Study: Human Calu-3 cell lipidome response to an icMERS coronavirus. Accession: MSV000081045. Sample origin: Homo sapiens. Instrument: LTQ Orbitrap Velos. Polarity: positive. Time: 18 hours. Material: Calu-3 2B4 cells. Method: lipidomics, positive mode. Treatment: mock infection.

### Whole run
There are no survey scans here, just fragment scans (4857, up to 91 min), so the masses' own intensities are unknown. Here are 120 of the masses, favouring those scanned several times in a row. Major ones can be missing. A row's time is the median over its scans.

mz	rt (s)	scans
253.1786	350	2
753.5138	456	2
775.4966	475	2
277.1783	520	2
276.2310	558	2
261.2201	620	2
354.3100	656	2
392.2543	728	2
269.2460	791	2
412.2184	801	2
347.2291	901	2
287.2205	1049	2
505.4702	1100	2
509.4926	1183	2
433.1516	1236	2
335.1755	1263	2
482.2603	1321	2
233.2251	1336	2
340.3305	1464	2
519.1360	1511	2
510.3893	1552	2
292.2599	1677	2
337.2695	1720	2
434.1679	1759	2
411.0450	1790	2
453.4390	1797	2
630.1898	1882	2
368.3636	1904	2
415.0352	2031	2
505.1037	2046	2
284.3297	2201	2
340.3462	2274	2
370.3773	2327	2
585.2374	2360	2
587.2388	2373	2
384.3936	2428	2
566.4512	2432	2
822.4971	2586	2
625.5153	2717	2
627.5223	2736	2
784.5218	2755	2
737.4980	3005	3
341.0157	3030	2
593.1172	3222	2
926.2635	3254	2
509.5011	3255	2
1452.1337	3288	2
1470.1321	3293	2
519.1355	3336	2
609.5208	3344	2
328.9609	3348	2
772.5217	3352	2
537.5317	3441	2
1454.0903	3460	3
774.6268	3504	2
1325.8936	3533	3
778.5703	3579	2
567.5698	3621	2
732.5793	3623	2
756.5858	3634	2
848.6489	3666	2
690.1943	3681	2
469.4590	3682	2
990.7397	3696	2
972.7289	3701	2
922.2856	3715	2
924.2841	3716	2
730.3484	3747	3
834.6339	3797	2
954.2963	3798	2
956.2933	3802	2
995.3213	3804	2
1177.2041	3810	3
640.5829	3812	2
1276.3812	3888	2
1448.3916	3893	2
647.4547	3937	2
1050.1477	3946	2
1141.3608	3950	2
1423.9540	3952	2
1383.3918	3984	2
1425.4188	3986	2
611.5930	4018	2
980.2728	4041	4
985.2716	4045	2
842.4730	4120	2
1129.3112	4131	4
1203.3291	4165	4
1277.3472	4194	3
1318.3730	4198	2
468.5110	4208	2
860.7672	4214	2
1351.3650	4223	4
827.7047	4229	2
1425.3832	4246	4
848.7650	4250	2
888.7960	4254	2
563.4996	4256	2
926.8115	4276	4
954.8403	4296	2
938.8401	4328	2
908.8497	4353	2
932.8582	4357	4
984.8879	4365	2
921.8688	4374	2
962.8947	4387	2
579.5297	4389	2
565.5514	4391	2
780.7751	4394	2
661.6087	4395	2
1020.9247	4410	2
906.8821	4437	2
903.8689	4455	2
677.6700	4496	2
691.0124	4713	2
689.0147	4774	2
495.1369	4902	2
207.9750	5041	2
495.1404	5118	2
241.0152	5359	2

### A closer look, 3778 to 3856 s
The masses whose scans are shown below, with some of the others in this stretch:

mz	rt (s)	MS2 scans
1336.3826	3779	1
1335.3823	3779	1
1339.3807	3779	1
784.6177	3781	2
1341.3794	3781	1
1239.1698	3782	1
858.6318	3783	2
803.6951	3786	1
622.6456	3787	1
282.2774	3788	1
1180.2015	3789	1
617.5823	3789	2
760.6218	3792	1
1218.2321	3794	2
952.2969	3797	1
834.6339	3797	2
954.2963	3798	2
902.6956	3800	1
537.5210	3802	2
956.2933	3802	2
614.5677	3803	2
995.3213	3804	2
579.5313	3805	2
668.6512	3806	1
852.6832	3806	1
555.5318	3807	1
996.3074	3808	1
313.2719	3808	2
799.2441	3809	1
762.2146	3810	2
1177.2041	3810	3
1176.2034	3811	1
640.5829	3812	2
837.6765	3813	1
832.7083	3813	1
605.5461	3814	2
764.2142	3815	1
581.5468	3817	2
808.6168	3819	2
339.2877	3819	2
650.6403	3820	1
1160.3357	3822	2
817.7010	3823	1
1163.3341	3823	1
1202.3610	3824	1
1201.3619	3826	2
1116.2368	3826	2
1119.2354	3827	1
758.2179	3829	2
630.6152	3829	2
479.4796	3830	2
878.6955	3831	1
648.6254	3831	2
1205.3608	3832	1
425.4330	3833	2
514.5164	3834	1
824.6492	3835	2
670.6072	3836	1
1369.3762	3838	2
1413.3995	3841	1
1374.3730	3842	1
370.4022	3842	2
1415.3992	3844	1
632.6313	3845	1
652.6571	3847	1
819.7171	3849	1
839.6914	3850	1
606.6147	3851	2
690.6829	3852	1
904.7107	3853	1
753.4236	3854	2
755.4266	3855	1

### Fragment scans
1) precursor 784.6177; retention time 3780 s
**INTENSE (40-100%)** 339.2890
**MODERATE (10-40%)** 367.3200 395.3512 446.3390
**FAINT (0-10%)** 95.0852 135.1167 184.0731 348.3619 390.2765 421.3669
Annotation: Lipid PE O-40:3 (C45H86NO7P, [M+H]+); chains and positions are not fixed.
Peaks: 95.0852 = C7H11+; 184.0731 = C5H15NO4P+; 339.2890 = C21H39O3+; 348.3619 = C24H46N+; 367.3200 = C23H43O3+; 390.2765 = C20H41NO4P+; 395.3512 = C25H47O3+; 421.3669 = C27H49O3+; 446.3390 = C24H49NO4P+

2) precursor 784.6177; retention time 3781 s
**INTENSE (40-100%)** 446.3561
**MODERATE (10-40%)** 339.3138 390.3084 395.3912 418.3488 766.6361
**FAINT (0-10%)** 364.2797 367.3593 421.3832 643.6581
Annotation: Ion formula C45H87NO7P+; adduct and structure open. A better scan would help confirm this.

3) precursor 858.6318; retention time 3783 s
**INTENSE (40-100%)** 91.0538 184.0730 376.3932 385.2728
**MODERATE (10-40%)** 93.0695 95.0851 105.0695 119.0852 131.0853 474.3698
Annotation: Ion formula C51H89NO7P+; adduct and structure open.
Peaks: 91.0538 = C7H7+; 93.0695 = C7H9+; 95.0851 = C7H11+; 105.0695 = C8H9+; 119.0852 = C9H11+; 131.0853 = C10H11+; 184.0730 = C5H15NO4P+; 376.3932 = C26H50N+; 385.2728 = C25H37O3+; 474.3698 = C26H53NO4P+

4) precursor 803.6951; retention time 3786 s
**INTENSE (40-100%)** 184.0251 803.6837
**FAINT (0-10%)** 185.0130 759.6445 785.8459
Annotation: Lipid SM 41:0;O2 (C46H95N2O6P, [M+H]+); chains and positions are not fixed. A better scan would help confirm this.

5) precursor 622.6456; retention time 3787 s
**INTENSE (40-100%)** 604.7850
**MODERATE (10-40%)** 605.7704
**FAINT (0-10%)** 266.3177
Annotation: Ion formula C41H84NO2+; adduct and structure open. A better scan would help confirm this.

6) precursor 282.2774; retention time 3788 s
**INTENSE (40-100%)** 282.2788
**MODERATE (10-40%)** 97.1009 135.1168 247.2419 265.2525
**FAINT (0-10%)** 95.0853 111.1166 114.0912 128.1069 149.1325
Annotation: Tentatively the lipid FA 18:1 amide (C18H35NO, [M+H]+).
Peaks: 95.0853 = C7H11+; 97.1009 = C7H13+; 111.1166 = C8H15+; 114.0912 = C6H12NO+; 128.1069 = C7H14NO+; 135.1168 = C10H15+; 149.1325 = C11H17+; 247.2419 = C18H31+; 265.2525 = C18H33O+; 282.2788 = C18H36NO+ (precursor)

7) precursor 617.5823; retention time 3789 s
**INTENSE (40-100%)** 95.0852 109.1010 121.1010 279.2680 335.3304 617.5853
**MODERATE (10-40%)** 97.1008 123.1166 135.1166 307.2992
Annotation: Tentative composition C41H77O3+. A better scan would help confirm this.
Peaks: 95.0852 = C7H11+; 97.1008 = C7H13+; 109.1010 = C8H13+; 121.1010 = C9H13+; 123.1166 = C9H15+; 135.1166 = C10H15+; 279.2680 = C19H35O+; 307.2992 = C21H39O+; 335.3304 = C23H43O+; 617.5853 = C41H77O3+ (precursor)

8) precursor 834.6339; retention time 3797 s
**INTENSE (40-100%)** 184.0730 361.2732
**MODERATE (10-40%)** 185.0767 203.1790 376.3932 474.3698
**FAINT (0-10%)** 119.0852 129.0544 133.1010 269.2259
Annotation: Ion formula C49H89NO7P+; adduct and structure open. Class: Glycerophospholipids.
Peaks: 119.0852 = C9H11+; 129.0544 = C6H9O3+; 133.1010 = C10H13+; 184.0730 = C5H15NO4P+; 203.1790 = C15H23+; 269.2259 = C20H29+; 361.2732 = C23H37O3+; 376.3932 = C26H50N+; 474.3698 = C26H53NO4P+

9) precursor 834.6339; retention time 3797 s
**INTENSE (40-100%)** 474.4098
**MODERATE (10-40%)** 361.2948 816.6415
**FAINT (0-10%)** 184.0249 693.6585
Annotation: Ion formula C49H89NO7P+; adduct and structure open. A better scan would help confirm this.

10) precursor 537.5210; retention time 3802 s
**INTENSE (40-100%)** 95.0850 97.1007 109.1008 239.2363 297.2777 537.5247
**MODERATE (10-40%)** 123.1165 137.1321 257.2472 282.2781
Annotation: Tentative formulas, best first: C35H69O3+, score 0.85. If right, neutral C35H68O3, [M+H]+. Assuming C35H69O3+: fragments: 297.2777 C19H37O2+, 257.2472 C16H33O2+, 239.2363 C16H31O+, 137.1321 C10H17+, 123.1165 C9H15+, 109.1008 C8H13+, 97.1007 C7H13+, 95.0850 C7H11+.

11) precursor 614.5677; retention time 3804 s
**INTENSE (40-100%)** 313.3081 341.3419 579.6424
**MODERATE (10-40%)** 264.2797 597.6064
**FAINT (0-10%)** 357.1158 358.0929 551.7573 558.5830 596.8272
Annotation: Ion formula C37H76NO5+; adduct and structure open. A better scan would help confirm this.

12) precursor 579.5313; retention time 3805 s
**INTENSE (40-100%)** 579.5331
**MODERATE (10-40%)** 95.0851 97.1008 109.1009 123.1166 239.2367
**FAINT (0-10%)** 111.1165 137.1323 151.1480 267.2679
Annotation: Ion formula C37H71O4+; adduct and structure open.
Peaks: 95.0851 = C7H11+; 97.1008 = C7H13+; 109.1009 = C8H13+; 111.1165 = C8H15+; 123.1166 = C9H15+; 137.1323 = C10H17+; 151.1480 = C11H19+; 239.2367 = C16H31O+; 267.2679 = C18H35O+; 579.5331 = C37H71O4+ (precursor)

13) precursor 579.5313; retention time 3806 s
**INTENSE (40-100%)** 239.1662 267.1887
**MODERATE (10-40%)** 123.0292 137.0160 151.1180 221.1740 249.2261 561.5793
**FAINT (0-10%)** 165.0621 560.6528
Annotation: Ion formula C37H71O4+; adduct and structure open. A better scan would help confirm this.

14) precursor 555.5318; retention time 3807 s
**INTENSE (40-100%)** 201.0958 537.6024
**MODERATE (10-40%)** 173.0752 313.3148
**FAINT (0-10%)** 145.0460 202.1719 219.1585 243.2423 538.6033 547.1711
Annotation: Tentative composition C35H71O4+. A better scan would help confirm this. Some main peaks are unassigned, so the spectrum may be mixed.

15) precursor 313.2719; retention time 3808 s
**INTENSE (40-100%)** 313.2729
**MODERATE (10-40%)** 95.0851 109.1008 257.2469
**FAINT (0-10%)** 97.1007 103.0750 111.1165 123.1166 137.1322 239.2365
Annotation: Ion formula C19H37O3+; adduct and structure open.
Peaks: 95.0851 = C7H11+; 97.1007 = C7H13+; 103.0750 = C5H11O2+; 109.1008 = C8H13+; 111.1165 = C8H15+; 123.1166 = C9H15+; 137.1322 = C10H17+; 239.2365 = C16H31O+; 257.2469 = C16H33O2+; 313.2729 = C19H37O3+ (precursor)

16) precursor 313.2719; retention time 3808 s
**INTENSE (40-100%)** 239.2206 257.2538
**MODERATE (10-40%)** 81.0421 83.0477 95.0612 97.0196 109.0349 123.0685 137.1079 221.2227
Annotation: Tentative composition C19H37O3+. A better scan would help confirm this. Some main peaks are unassigned, so the spectrum may be mixed.

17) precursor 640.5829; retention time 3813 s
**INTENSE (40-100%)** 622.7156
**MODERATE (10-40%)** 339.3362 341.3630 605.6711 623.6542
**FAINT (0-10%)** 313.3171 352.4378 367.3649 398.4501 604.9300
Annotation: Tentative composition C39H78NO5+. A better scan would help confirm this. Some main peaks are unassigned, so the spectrum may be mixed.

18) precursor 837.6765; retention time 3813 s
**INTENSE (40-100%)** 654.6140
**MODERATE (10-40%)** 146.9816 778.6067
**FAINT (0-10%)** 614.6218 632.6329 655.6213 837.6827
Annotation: Probably SM 42:1;O2, C47H95N2O6P, as [M+Na]+.
Peaks: 146.9816 = C2H5NaO4P+; 654.6140 = C42H81NNaO2+; 778.6067 = C44H86NNaO6P+; 837.6827 = C47H95N2NaO6P+ (precursor)

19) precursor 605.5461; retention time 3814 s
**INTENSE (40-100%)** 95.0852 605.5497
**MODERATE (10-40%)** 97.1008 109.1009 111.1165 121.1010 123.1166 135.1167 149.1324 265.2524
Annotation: Likely formula C39H74O5 ([M+H-H2O]+, ion C39H73O4+). Class: Glycerolipids.
Peaks: 95.0852 = C7H11+; 97.1008 = C7H13+; 109.1009 = C8H13+; 111.1165 = C8H15+; 121.1010 = C9H13+; 123.1166 = C9H15+; 135.1167 = C10H15+; 149.1324 = C11H17+; 265.2524 = C18H33O+; 605.5497 = C39H73O4+ (precursor)

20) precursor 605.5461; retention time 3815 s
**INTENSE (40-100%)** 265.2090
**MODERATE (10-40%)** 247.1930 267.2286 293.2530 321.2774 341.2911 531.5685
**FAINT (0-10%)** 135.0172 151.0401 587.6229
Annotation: Ion formula C39H73O4+; adduct and structure open. A better scan would help confirm this.

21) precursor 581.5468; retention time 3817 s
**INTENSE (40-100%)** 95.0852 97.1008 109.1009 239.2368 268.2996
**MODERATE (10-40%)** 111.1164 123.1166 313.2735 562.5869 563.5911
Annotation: Tentative composition C37H73O4+.
Peaks: 95.0852 = C7H11+; 97.1008 = C7H13+; 109.1009 = C8H13+; 111.1164 = C8H15+; 123.1166 = C9H15+; 239.2368 = C16H31O+; 313.2735 = C19H37O3+

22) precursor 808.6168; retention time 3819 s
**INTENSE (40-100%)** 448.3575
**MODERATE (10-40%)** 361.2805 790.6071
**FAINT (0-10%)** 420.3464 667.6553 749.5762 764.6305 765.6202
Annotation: Ion formula C47H87NO7P+; adduct and structure open. A better scan would help confirm this.

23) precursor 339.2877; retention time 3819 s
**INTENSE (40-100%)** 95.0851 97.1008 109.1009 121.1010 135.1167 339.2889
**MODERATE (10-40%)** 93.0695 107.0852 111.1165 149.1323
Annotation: Ion formula C21H39O3+; adduct and structure open.
Peaks: 93.0695 = C7H9+; 95.0851 = C7H11+; 97.1008 = C7H13+; 107.0852 = C8H11+; 109.1009 = C8H13+; 111.1165 = C8H15+; 121.1010 = C9H13+; 135.1167 = C10H15+; 149.1323 = C11H17+; 339.2889 = C21H39O3+ (precursor)

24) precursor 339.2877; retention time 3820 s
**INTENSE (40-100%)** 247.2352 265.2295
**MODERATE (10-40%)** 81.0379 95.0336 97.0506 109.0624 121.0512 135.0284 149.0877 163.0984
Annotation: Ion formula C21H39O3+; adduct and structure open. A better scan would help confirm this. Some main peaks are unassigned, so the spectrum may be mixed.

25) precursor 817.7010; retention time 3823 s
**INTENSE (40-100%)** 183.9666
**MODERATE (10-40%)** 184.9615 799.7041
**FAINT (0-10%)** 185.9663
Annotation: Tentative composition C47H96N2O6P+. The selected precursor is its M+2 isotope peak.

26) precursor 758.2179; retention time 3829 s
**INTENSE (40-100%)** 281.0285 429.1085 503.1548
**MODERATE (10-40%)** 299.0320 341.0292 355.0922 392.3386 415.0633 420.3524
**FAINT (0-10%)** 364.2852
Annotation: Likely siloxane background ion. A better scan would help confirm this.

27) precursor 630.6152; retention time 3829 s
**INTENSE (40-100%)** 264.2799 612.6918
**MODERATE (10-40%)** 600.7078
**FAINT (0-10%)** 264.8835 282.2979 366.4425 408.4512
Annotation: Ion formula C42H80NO2+; adduct and structure open. A better scan would help confirm this. Some main peaks are unassigned, so the spectrum may be mixed.

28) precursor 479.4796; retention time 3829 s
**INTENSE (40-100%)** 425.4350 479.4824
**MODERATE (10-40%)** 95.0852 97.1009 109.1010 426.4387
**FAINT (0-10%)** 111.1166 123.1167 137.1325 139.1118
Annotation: Tentative composition C32H63O2+.
Peaks: 95.0852 = C7H11+; 97.1009 = C7H13+; 109.1010 = C8H13+; 111.1166 = C8H15+; 123.1167 = C9H15+; 137.1325 = C10H17+; 139.1118 = C9H15O+; 425.4350 = C28H57O2+; 479.4824 = C32H63O2+ (precursor)

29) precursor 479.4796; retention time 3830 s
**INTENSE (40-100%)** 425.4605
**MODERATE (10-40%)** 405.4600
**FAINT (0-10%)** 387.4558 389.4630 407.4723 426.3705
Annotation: Tentative composition C32H63O2+. A better scan would help confirm this. Some main peaks are unassigned, so the spectrum may be mixed.

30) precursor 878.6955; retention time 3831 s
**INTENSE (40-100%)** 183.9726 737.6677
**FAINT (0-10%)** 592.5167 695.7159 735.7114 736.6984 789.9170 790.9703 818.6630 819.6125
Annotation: Tentative composition C52H97NO7P+. Another ion of the same compound would help confirm this.

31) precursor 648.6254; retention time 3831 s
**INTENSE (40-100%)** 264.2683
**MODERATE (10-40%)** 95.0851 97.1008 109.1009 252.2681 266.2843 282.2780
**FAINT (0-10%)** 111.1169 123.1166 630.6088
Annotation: [M+H]+ of Cer 18:1;O2/24:1, C42H81NO3 (rule-based lipid annotation). Double-bond positions are not determined.
Peaks: 95.0851 = C7H11+; 97.1008 = C7H13+; 109.1009 = C8H13+; 111.1169 = C8H15+; 123.1166 = C9H15+; 252.2681 = C17H34N+; 264.2683 = C18H34N+; 266.2843 = C18H36N+; 282.2780 = C18H36NO+

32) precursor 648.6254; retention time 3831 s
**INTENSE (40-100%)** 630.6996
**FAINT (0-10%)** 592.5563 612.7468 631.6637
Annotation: Ion formula C42H82NO3+; adduct and structure open. A better scan would help confirm this. Some main peaks are unassigned, so the spectrum may be mixed.

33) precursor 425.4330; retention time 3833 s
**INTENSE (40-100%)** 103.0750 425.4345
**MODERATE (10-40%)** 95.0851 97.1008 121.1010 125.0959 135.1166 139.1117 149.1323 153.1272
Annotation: Ion formula C28H57O2+; adduct and structure open.
Peaks: 95.0851 = C7H11+; 97.1008 = C7H13+; 103.0750 = C5H11O2+; 121.1010 = C9H13+; 125.0959 = C8H13O+; 135.1166 = C10H15+; 139.1117 = C9H15O+; 149.1323 = C11H17+; 153.1272 = C10H17O+; 425.4345 = C28H57O2+ (precursor)

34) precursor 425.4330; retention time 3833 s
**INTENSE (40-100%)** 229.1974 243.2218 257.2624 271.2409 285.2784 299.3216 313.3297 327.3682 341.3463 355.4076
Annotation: Tentative composition C28H57O2+. Some main peaks are unassigned, so the spectrum may be mixed.

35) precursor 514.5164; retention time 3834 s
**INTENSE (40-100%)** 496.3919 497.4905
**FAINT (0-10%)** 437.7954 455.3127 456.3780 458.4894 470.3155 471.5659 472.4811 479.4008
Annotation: Tentative composition C32H68NO3+.
Peaks: 497.4905 = C32H65O3+

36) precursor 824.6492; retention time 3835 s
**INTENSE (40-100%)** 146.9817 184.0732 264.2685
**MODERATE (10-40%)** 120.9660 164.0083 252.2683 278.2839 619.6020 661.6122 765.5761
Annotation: Tentatively the lipid PC O-38:1 (C46H92NO7P, [M+Na]+). A better scan would help confirm this.
Peaks: 146.9817 = C2H5NaO4P+; 164.0083 = C2H8NNaO4P+; 252.2683 = C17H34N+; 264.2685 = C18H34N+; 278.2839 = C19H36N+; 765.5761 = C43H83NaO7P+

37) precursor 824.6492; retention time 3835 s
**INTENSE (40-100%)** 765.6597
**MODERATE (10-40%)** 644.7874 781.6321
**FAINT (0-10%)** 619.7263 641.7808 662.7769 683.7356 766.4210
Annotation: Tentative composition C46H92NNaO7P+. A better scan would help confirm this.

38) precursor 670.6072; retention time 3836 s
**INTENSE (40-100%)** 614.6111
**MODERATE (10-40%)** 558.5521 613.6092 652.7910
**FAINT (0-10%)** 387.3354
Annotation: Likely inorganic or metal-containing ion.

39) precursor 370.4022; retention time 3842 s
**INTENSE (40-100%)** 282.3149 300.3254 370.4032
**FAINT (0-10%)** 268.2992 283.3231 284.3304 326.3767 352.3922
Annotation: Ion formula C24H52NO+; adduct and structure open. Class: Organonitrogen compounds.
Peaks: 282.3149 = C19H40N+; 284.3304 = C19H42N+; 300.3254 = C19H42NO+; 326.3767 = C22H48N+; 352.3922 = C24H50N+; 370.4032 = C24H52NO+ (precursor)

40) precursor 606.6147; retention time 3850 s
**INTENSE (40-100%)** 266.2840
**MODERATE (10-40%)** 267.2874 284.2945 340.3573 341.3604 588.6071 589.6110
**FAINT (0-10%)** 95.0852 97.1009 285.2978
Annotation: Ion formula C40H80NO2+; adduct and structure open. Class: Sphingolipids.
Peaks: 266.2840 = C18H36N+; 284.2945 = C18H38NO+; 340.3573 = C22H46NO+; 588.6071 = C40H78NO+

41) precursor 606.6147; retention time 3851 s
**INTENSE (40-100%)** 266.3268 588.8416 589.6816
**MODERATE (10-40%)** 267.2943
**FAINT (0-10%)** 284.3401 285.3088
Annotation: Ion formula C40H80NO2+; adduct and structure open. A better scan would help confirm this. Some main peaks are unassigned, so the spectrum may be mixed.

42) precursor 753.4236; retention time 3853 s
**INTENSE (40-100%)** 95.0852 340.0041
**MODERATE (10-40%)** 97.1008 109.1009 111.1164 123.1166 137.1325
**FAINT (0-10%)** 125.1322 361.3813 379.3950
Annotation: Small ions: 137.1325 C10H17+, 125.1322 C9H17+, 123.1166 C9H15+, 111.1164 C8H15+, 109.1009 C8H13+, 97.1008 C7H13+, 95.0852 C7H11+.

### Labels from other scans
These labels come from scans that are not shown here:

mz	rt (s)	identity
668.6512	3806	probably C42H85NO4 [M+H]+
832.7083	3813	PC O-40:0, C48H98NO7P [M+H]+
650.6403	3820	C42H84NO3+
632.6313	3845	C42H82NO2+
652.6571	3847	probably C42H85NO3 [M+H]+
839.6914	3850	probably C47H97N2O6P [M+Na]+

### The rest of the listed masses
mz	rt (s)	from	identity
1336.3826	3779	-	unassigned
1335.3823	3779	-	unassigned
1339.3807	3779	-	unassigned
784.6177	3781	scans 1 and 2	PE O-40:3, C45H86NO7P [M+H]+
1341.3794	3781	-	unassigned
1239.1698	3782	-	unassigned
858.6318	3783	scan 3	C51H89NO7P+
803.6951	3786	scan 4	likely SM 41:0;O2, C46H95N2O6P [M+H]+
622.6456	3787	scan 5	probably C41H84NO2+
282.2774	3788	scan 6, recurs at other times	tentatively FA 18:1 amide, C18H35NO [M+H]+, usually a lab contaminant (perhaps background, or a peak's tail)
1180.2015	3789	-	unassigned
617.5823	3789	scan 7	tentatively C41H77O3+
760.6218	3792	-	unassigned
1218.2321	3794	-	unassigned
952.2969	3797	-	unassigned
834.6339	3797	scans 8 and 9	C49H89NO7P+
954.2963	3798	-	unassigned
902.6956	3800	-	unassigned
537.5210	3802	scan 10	unassigned
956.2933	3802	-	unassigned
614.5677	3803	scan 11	probably C37H76NO5+
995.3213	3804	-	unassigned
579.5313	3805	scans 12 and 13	C37H71O4+
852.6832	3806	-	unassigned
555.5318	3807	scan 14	tentatively C35H71O4+ (the spectrum may be mixed)
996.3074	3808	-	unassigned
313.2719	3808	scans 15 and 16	C19H37O3+
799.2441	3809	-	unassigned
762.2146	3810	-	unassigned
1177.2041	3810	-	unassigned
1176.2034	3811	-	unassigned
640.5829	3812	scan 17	tentatively C39H78NO5+ (the spectrum may be mixed)
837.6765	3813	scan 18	likely SM 42:1;O2, C47H95N2O6P [M+Na]+
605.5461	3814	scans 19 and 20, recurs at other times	probably C39H74O5 [M+H-H2O]+ (perhaps background, or a peak's tail)
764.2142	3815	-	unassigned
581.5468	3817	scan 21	tentatively C37H73O4+
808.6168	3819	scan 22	probably C47H87NO7P+
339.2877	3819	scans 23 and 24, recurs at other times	C21H39O3+ (perhaps background, or a peak's tail)
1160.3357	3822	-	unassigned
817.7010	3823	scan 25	perhaps an isotope peak of C47H96N2O6P+
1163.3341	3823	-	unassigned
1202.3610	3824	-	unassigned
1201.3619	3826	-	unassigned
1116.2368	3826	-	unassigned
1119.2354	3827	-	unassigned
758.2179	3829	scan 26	probably a siloxane background ion
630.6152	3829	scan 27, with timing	probably [M+H-H2O]+ of the molecule that gives 648.6254 (Cer 18:1;O2/24:1)
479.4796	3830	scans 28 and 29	tentatively C32H63O2+
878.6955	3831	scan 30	tentatively C52H97NO7P+
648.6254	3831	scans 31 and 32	Cer 18:1;O2/24:1, C42H81NO3 [M+H]+
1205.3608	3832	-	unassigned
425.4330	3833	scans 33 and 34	C28H57O2+
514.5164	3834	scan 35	tentatively C32H68NO3+
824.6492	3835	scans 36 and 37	tentatively PC O-38:1, C46H92NO7P [M+Na]+
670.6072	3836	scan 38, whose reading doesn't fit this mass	unassigned
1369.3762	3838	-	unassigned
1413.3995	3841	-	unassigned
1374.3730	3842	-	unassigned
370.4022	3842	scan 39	C24H52NO+
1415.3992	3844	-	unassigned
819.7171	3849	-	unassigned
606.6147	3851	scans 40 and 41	C40H80NO2+
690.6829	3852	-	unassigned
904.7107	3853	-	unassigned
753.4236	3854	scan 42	unassigned
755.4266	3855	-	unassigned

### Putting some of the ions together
- At 3831 s, 2 masses probably come from one molecule, Cer 18:1;O2/24:1 (C42H81NO3): 648.6254 [M+H]+ and 630.6152 [M+H-H2O]+.